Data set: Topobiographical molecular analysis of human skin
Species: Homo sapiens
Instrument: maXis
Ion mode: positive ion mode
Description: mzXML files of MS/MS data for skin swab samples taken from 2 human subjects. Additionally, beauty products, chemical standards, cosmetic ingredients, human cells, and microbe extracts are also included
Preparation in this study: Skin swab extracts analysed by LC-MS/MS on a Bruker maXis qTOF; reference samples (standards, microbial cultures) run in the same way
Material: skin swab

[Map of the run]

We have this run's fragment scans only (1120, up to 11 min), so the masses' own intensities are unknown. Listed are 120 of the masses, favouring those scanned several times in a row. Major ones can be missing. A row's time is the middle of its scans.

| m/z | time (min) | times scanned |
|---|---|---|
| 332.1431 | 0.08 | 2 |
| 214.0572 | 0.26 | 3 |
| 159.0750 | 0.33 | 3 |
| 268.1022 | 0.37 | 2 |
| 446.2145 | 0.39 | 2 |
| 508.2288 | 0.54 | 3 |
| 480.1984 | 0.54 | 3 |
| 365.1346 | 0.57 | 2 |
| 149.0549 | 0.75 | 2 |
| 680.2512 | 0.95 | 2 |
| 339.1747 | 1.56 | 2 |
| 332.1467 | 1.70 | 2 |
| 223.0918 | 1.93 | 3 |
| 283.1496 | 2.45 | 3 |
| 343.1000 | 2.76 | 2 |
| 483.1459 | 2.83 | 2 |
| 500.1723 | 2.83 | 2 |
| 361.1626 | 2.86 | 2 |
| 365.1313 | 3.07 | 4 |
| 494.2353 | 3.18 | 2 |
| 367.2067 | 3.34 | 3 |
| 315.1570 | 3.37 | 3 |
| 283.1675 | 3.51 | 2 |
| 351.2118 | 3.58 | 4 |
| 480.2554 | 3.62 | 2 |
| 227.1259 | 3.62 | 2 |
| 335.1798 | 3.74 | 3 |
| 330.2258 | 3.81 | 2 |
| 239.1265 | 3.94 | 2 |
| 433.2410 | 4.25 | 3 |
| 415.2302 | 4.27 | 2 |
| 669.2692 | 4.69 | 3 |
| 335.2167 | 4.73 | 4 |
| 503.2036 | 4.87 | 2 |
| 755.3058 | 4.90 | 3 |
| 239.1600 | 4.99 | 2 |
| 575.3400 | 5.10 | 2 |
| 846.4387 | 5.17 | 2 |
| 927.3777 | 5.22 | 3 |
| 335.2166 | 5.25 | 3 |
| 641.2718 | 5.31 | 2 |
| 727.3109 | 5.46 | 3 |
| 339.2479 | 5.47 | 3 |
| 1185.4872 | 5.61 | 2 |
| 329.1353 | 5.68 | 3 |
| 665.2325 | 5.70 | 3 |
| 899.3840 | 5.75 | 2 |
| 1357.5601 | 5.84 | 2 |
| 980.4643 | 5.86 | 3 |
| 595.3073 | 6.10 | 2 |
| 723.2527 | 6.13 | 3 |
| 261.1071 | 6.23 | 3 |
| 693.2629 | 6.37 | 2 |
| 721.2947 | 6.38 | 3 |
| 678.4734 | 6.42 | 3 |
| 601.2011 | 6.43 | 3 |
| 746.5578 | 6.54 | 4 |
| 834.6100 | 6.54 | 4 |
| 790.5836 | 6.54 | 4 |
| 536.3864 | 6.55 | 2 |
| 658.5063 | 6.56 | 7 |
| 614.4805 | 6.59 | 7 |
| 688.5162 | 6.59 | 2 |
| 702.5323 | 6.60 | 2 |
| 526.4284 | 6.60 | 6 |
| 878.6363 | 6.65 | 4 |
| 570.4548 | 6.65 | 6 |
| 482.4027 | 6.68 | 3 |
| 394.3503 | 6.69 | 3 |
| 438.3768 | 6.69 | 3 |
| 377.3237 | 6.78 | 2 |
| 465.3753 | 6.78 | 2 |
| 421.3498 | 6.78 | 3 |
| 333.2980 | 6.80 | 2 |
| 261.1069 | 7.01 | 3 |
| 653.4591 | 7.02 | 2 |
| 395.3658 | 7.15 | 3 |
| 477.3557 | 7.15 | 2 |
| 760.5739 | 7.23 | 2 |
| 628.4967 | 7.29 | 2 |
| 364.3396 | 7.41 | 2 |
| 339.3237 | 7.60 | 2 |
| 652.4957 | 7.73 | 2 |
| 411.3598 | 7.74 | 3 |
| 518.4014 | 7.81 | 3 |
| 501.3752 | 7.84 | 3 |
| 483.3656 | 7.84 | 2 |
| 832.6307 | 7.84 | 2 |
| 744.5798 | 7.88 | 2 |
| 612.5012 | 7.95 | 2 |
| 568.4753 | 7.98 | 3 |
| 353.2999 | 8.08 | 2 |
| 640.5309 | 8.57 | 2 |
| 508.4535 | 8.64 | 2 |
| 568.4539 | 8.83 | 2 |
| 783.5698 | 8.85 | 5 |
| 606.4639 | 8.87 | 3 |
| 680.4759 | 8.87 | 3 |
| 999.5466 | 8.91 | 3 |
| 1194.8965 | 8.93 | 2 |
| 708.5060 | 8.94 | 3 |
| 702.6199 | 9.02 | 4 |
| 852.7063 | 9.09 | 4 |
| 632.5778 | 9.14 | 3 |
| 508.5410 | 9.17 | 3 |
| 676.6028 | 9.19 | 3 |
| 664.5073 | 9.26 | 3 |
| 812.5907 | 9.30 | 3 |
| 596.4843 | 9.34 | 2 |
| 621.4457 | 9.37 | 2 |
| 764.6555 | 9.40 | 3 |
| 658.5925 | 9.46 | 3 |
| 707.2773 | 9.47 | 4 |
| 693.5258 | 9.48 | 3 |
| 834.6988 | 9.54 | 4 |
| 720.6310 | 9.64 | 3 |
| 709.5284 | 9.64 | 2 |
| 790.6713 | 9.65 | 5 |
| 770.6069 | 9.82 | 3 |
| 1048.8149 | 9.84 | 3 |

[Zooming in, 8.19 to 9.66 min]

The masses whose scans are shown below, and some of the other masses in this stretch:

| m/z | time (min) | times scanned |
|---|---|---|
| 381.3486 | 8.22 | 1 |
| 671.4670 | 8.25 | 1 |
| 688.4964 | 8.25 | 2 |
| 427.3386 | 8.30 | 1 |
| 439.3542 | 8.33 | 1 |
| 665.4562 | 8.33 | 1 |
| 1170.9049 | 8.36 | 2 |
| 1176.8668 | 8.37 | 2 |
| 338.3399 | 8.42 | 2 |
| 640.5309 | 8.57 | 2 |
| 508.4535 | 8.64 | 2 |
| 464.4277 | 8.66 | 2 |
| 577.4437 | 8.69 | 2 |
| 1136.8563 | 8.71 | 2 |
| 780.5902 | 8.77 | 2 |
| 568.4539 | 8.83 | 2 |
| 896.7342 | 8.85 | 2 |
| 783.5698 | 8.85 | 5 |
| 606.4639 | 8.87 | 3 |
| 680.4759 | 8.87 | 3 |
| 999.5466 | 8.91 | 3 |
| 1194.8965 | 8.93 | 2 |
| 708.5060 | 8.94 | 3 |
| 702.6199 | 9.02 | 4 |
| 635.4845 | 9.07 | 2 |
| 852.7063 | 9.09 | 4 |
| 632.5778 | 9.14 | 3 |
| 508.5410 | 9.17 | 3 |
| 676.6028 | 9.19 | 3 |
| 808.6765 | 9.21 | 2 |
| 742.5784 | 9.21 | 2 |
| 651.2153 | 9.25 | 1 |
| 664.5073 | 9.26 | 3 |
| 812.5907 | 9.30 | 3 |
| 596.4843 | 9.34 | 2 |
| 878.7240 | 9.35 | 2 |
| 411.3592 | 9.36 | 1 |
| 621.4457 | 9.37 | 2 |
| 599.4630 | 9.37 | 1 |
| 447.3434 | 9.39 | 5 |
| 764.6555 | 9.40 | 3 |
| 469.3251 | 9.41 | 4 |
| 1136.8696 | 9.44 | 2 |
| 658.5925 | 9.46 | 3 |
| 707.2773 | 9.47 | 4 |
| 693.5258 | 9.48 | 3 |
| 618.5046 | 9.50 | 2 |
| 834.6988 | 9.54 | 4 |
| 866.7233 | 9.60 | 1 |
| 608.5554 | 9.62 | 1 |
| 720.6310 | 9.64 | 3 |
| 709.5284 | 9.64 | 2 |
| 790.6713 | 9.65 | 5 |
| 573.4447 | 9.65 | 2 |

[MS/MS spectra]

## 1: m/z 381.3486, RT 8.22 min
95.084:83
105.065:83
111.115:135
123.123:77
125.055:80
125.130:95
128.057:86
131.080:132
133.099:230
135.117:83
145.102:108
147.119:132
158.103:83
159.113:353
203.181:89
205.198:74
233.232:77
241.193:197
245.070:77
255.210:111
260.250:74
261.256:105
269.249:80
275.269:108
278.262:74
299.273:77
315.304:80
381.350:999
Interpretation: Tentative composition C28H45+. A better scan would help confirm this.

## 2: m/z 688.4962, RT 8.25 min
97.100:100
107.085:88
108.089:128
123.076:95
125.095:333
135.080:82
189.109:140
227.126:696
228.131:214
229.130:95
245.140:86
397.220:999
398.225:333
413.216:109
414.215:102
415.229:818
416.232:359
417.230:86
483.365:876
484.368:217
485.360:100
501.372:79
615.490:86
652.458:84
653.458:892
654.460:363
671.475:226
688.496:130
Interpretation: The ion is C37H70NO10+. Confidence 0.95. Likely class: Glycerolipids. A better scan would help confirm this.
Assigned peaks:
  688.496 = C37H70NO10+ (precursor)
  671.475 = C37H67O10+ (NH3 lost)
  653.458 = C37H65O9+ (H2O + NH3 lost)
  501.372 = C28H53O7+ (C9H17NO3 lost)
  483.365 = C28H51O6+
  415.229 = C21H35O8+
  227.126 = C12H19O4+
  135.080 = C9H11O+
  125.095 = C8H13O+
  107.085 = C8H11+
  97.100 = C7H13+

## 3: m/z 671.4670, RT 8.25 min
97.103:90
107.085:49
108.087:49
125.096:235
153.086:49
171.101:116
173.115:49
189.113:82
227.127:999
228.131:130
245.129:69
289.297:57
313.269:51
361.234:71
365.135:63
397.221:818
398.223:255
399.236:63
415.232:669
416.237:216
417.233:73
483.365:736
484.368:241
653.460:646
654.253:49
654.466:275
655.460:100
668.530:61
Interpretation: Tentative composition C37H67O10+.
Assigned peaks:
  653.460 = C37H65O9+ (H2O lost)
  483.365 = C28H51O6+ (C9H16O4 lost)
  415.232 = C21H35O8+
  399.236 = C21H35O7+
  397.221 = C21H33O7+
  361.234 = C22H33O4+
  313.269 = C19H37O3+
  245.129 = C19H17+
  227.127 = C12H19O4+
  189.113 = C9H17O4+
  173.115 = C9H17O3+
  171.101 = C9H15O3+
  125.096 = C8H13O+
  107.085 = C8H11+

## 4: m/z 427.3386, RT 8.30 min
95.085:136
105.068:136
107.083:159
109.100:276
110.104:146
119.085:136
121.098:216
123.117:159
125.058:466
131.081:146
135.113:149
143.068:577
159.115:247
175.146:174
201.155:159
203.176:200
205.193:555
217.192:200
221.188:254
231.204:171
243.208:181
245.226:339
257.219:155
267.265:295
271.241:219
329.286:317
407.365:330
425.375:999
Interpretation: Tentative composition C25H47O5+. Another ion of the same compound would help confirm this. Confidence 0.78.
Assigned peaks:
  267.265 = C18H35O+ (C7H12O4 lost)
  221.188 = C15H25O+
  217.192 = C16H25+
  205.193 = C15H25+
  203.176 = C15H23+
  175.146 = C13H19+
  159.115 = C12H15+
  143.068 = C7H11O3+
  125.058 = C7H9O2+
  123.117 = C9H15+
  119.085 = C9H11+
  109.100 = C8H13+
  107.083 = C8H11+
  105.068 = C8H9+
  95.085 = C7H11+

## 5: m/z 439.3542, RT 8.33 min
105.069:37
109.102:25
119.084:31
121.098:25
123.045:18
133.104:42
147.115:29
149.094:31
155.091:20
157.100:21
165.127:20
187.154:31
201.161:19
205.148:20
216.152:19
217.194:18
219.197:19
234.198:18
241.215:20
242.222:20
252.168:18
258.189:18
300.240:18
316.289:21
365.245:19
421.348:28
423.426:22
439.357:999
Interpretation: Tentative composition C30H47O2+. A better scan would help confirm this.

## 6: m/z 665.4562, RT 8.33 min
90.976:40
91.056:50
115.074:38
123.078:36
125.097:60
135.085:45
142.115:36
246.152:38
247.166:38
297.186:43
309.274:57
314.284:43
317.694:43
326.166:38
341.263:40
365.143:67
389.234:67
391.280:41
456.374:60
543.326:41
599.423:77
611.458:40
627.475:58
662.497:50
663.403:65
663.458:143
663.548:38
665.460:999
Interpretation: Tentative composition C36H66NaO9+. Another ion of the same compound would help confirm this.

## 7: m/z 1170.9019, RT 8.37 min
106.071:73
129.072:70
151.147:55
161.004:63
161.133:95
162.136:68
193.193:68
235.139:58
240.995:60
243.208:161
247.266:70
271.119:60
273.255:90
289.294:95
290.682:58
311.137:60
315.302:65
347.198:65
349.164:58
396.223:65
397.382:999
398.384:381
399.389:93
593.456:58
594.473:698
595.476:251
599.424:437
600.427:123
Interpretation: Tentative composition C70H124NO12+. Another ion of the same compound would help confirm this. Confidence 0.74.
Assigned peaks:
  397.382 = C29H49+
  396.223 = C17H34NO9+
  349.164 = C19H25O6+
  347.198 = C24H27O2+
  315.302 = C23H39+
  273.255 = C20H33+
  243.208 = C18H27+
  240.995 = C9H5O8+
  193.193 = C14H25+
  161.133 = C12H17+
  151.147 = C11H19+

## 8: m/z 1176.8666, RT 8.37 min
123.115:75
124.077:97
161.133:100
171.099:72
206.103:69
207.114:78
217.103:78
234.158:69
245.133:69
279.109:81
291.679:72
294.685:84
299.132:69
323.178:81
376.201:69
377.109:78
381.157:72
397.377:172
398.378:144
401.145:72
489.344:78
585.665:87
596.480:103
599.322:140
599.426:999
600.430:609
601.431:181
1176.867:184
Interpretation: Tentative composition C70H120NaO12+. What was isolated is the M+1 isotope of that ion.

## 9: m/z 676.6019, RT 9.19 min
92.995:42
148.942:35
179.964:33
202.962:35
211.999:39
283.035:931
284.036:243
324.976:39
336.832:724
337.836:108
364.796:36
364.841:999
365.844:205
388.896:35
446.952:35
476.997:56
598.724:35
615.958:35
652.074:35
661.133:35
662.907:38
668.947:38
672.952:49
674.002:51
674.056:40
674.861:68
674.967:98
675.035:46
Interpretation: Reads as inorganic or metal-containing ion. Confidence 0.80.

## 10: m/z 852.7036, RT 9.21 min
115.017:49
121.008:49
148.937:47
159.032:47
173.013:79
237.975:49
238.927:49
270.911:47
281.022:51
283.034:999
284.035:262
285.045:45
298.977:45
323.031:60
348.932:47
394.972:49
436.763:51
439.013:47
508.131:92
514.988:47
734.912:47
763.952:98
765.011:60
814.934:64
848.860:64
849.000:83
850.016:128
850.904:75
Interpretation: Tentative composition C54H94NO6+. A better scan would help confirm this.

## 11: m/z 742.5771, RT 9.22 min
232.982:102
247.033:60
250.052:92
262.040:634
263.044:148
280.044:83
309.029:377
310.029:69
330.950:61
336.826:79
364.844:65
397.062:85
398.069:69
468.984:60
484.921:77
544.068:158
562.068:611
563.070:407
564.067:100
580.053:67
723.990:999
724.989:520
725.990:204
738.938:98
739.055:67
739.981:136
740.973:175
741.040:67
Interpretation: Tentative composition C42H80NO9+. A better scan would help confirm this. Much of the strong signal is not assigned to this ion.

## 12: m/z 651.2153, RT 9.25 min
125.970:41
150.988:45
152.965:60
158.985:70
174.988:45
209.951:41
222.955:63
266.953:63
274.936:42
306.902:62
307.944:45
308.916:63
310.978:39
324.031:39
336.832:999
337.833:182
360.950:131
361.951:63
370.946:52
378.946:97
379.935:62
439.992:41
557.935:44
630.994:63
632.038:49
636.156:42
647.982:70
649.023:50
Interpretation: Tentative composition C36H36NaO10+. A better scan would help confirm this. Much of the strong signal is not assigned to this ion.

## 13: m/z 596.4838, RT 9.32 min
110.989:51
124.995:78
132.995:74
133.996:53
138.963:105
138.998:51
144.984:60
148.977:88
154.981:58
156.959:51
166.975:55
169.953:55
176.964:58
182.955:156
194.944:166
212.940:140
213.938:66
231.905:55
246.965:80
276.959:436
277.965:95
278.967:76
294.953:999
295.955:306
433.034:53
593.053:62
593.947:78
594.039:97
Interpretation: Tentative composition C35H66NO6+. A better scan would help confirm this. Much of the strong signal is not assigned to this ion.

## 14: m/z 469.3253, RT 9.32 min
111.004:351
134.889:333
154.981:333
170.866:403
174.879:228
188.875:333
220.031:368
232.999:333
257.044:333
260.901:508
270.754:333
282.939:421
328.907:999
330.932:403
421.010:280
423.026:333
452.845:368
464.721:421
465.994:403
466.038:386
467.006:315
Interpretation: Tentative composition C28H46NaO4+. Another ion of the same compound would help confirm this.

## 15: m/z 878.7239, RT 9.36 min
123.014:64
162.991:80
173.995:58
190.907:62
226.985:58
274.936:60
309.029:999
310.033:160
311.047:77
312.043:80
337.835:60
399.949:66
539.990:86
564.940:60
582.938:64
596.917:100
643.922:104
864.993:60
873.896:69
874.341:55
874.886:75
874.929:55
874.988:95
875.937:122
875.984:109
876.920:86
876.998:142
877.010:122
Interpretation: Tentative composition C56H96NO6+.

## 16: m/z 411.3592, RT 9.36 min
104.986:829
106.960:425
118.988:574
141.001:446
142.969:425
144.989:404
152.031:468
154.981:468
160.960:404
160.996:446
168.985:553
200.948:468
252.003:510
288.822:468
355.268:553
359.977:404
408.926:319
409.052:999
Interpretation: Tentative composition C29H47O+. May be an in-source fragment.

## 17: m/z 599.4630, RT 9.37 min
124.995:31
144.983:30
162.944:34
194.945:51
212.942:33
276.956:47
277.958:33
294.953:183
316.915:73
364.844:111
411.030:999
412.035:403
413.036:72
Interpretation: Tentative composition C38H63O5+. A better scan would help confirm this. Much of the strong signal is not assigned to this ion.

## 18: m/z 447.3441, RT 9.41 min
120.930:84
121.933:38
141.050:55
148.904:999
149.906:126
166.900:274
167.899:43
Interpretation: The ion is C28H47O4+. A better scan would help confirm this. Much of the strong signal is not assigned to this ion.

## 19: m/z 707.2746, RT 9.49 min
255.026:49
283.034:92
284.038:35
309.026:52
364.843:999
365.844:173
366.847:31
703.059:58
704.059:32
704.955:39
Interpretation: Tentative composition C40H44NaO10+. Another ion of the same compound would help confirm this. Much of the strong signal is not assigned to this ion.

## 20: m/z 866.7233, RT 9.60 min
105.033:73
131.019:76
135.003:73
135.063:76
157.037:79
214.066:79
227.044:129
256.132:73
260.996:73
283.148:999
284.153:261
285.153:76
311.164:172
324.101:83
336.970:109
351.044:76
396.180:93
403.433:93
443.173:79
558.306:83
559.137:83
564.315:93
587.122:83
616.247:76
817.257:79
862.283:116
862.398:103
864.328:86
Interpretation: Tentative composition C55H96NO6+. Confidence 0.83.
Assigned peaks:
  311.164 = C20H23O3+
  283.148 = C22H19+
  256.132 = C16H18NO2+
  135.063 = C5H11O4+
  105.033 = C7H5O+

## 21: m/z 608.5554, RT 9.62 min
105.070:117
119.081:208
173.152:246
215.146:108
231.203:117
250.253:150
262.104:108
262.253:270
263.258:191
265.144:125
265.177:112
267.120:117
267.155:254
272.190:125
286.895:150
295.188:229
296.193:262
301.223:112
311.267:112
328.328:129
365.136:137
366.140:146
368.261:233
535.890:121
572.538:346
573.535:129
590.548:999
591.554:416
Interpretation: Tentative composition C38H74NO4+. A better scan would help confirm this. Confidence 0.83.
Assigned peaks:
  590.548 = C38H72NO3+ (H2O lost)
  572.538 = C38H70NO2+ (2 H2O lost)
  295.188 = C17H27O4+
  265.177 = C16H25O3+
  262.253 = C18H32N+
  250.253 = C17H32N+
  173.152 = C10H21O2+
  105.070 = C8H9+

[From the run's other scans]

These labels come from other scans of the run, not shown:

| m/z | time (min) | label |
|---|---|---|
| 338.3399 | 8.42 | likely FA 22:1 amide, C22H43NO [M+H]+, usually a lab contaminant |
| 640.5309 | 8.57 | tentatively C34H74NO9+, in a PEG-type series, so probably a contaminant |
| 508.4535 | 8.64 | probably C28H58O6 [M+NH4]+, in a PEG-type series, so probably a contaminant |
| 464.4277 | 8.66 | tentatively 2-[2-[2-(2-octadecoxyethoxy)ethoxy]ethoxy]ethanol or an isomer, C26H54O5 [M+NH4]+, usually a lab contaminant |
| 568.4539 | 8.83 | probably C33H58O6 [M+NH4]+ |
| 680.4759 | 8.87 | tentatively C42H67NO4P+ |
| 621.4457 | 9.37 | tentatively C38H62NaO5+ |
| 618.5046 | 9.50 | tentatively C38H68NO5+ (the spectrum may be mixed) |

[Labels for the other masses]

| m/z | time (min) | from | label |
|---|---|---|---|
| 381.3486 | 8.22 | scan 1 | tentatively C28H45+ |
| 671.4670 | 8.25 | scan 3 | tentatively C37H67O10+ |
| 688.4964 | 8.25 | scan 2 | probably C37H70NO10+ |
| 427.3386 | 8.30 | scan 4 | tentatively C25H47O5+ |
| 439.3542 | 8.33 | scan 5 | tentatively C30H47O2+ |
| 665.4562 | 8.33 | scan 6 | tentatively C36H66NaO9+ |
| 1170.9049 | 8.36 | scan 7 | tentatively C70H124NO12+ |
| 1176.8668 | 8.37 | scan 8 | perhaps an isotope peak of C70H120NaO12+ |
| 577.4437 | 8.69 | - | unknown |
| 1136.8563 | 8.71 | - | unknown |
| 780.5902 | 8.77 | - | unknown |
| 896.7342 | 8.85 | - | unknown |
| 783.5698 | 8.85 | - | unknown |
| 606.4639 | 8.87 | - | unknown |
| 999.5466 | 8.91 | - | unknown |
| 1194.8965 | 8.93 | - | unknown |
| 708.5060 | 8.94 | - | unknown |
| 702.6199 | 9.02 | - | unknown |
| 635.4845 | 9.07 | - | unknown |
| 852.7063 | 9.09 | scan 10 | tentatively C54H94NO6+ |
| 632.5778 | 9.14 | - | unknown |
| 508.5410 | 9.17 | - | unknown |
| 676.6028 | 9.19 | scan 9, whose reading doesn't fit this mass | unknown |
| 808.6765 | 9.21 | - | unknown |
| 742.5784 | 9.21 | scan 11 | tentatively C42H80NO9+ (the spectrum may be mixed) |
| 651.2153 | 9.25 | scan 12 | tentatively C36H36NaO10+ (the spectrum may be mixed) |
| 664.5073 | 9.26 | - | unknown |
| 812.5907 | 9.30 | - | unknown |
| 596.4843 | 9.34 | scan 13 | tentatively C35H66NO6+ (the spectrum may be mixed) |
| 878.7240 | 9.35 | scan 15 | tentatively C56H96NO6+ |
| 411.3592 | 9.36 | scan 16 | tentatively C29H47O+ |
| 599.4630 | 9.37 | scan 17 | tentatively C38H63O5+ (the spectrum may be mixed) |
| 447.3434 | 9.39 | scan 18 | probably C28H47O4+ (the spectrum may be mixed) |
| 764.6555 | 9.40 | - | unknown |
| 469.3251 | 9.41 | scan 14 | tentatively C28H46NaO4+ |
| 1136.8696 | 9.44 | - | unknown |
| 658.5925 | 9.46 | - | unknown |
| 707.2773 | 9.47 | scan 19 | tentatively C40H44NaO10+ (the spectrum may be mixed) |
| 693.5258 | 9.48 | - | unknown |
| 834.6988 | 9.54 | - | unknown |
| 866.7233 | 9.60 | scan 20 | tentatively C55H96NO6+ |
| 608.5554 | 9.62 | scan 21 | tentatively C38H74NO4+ |
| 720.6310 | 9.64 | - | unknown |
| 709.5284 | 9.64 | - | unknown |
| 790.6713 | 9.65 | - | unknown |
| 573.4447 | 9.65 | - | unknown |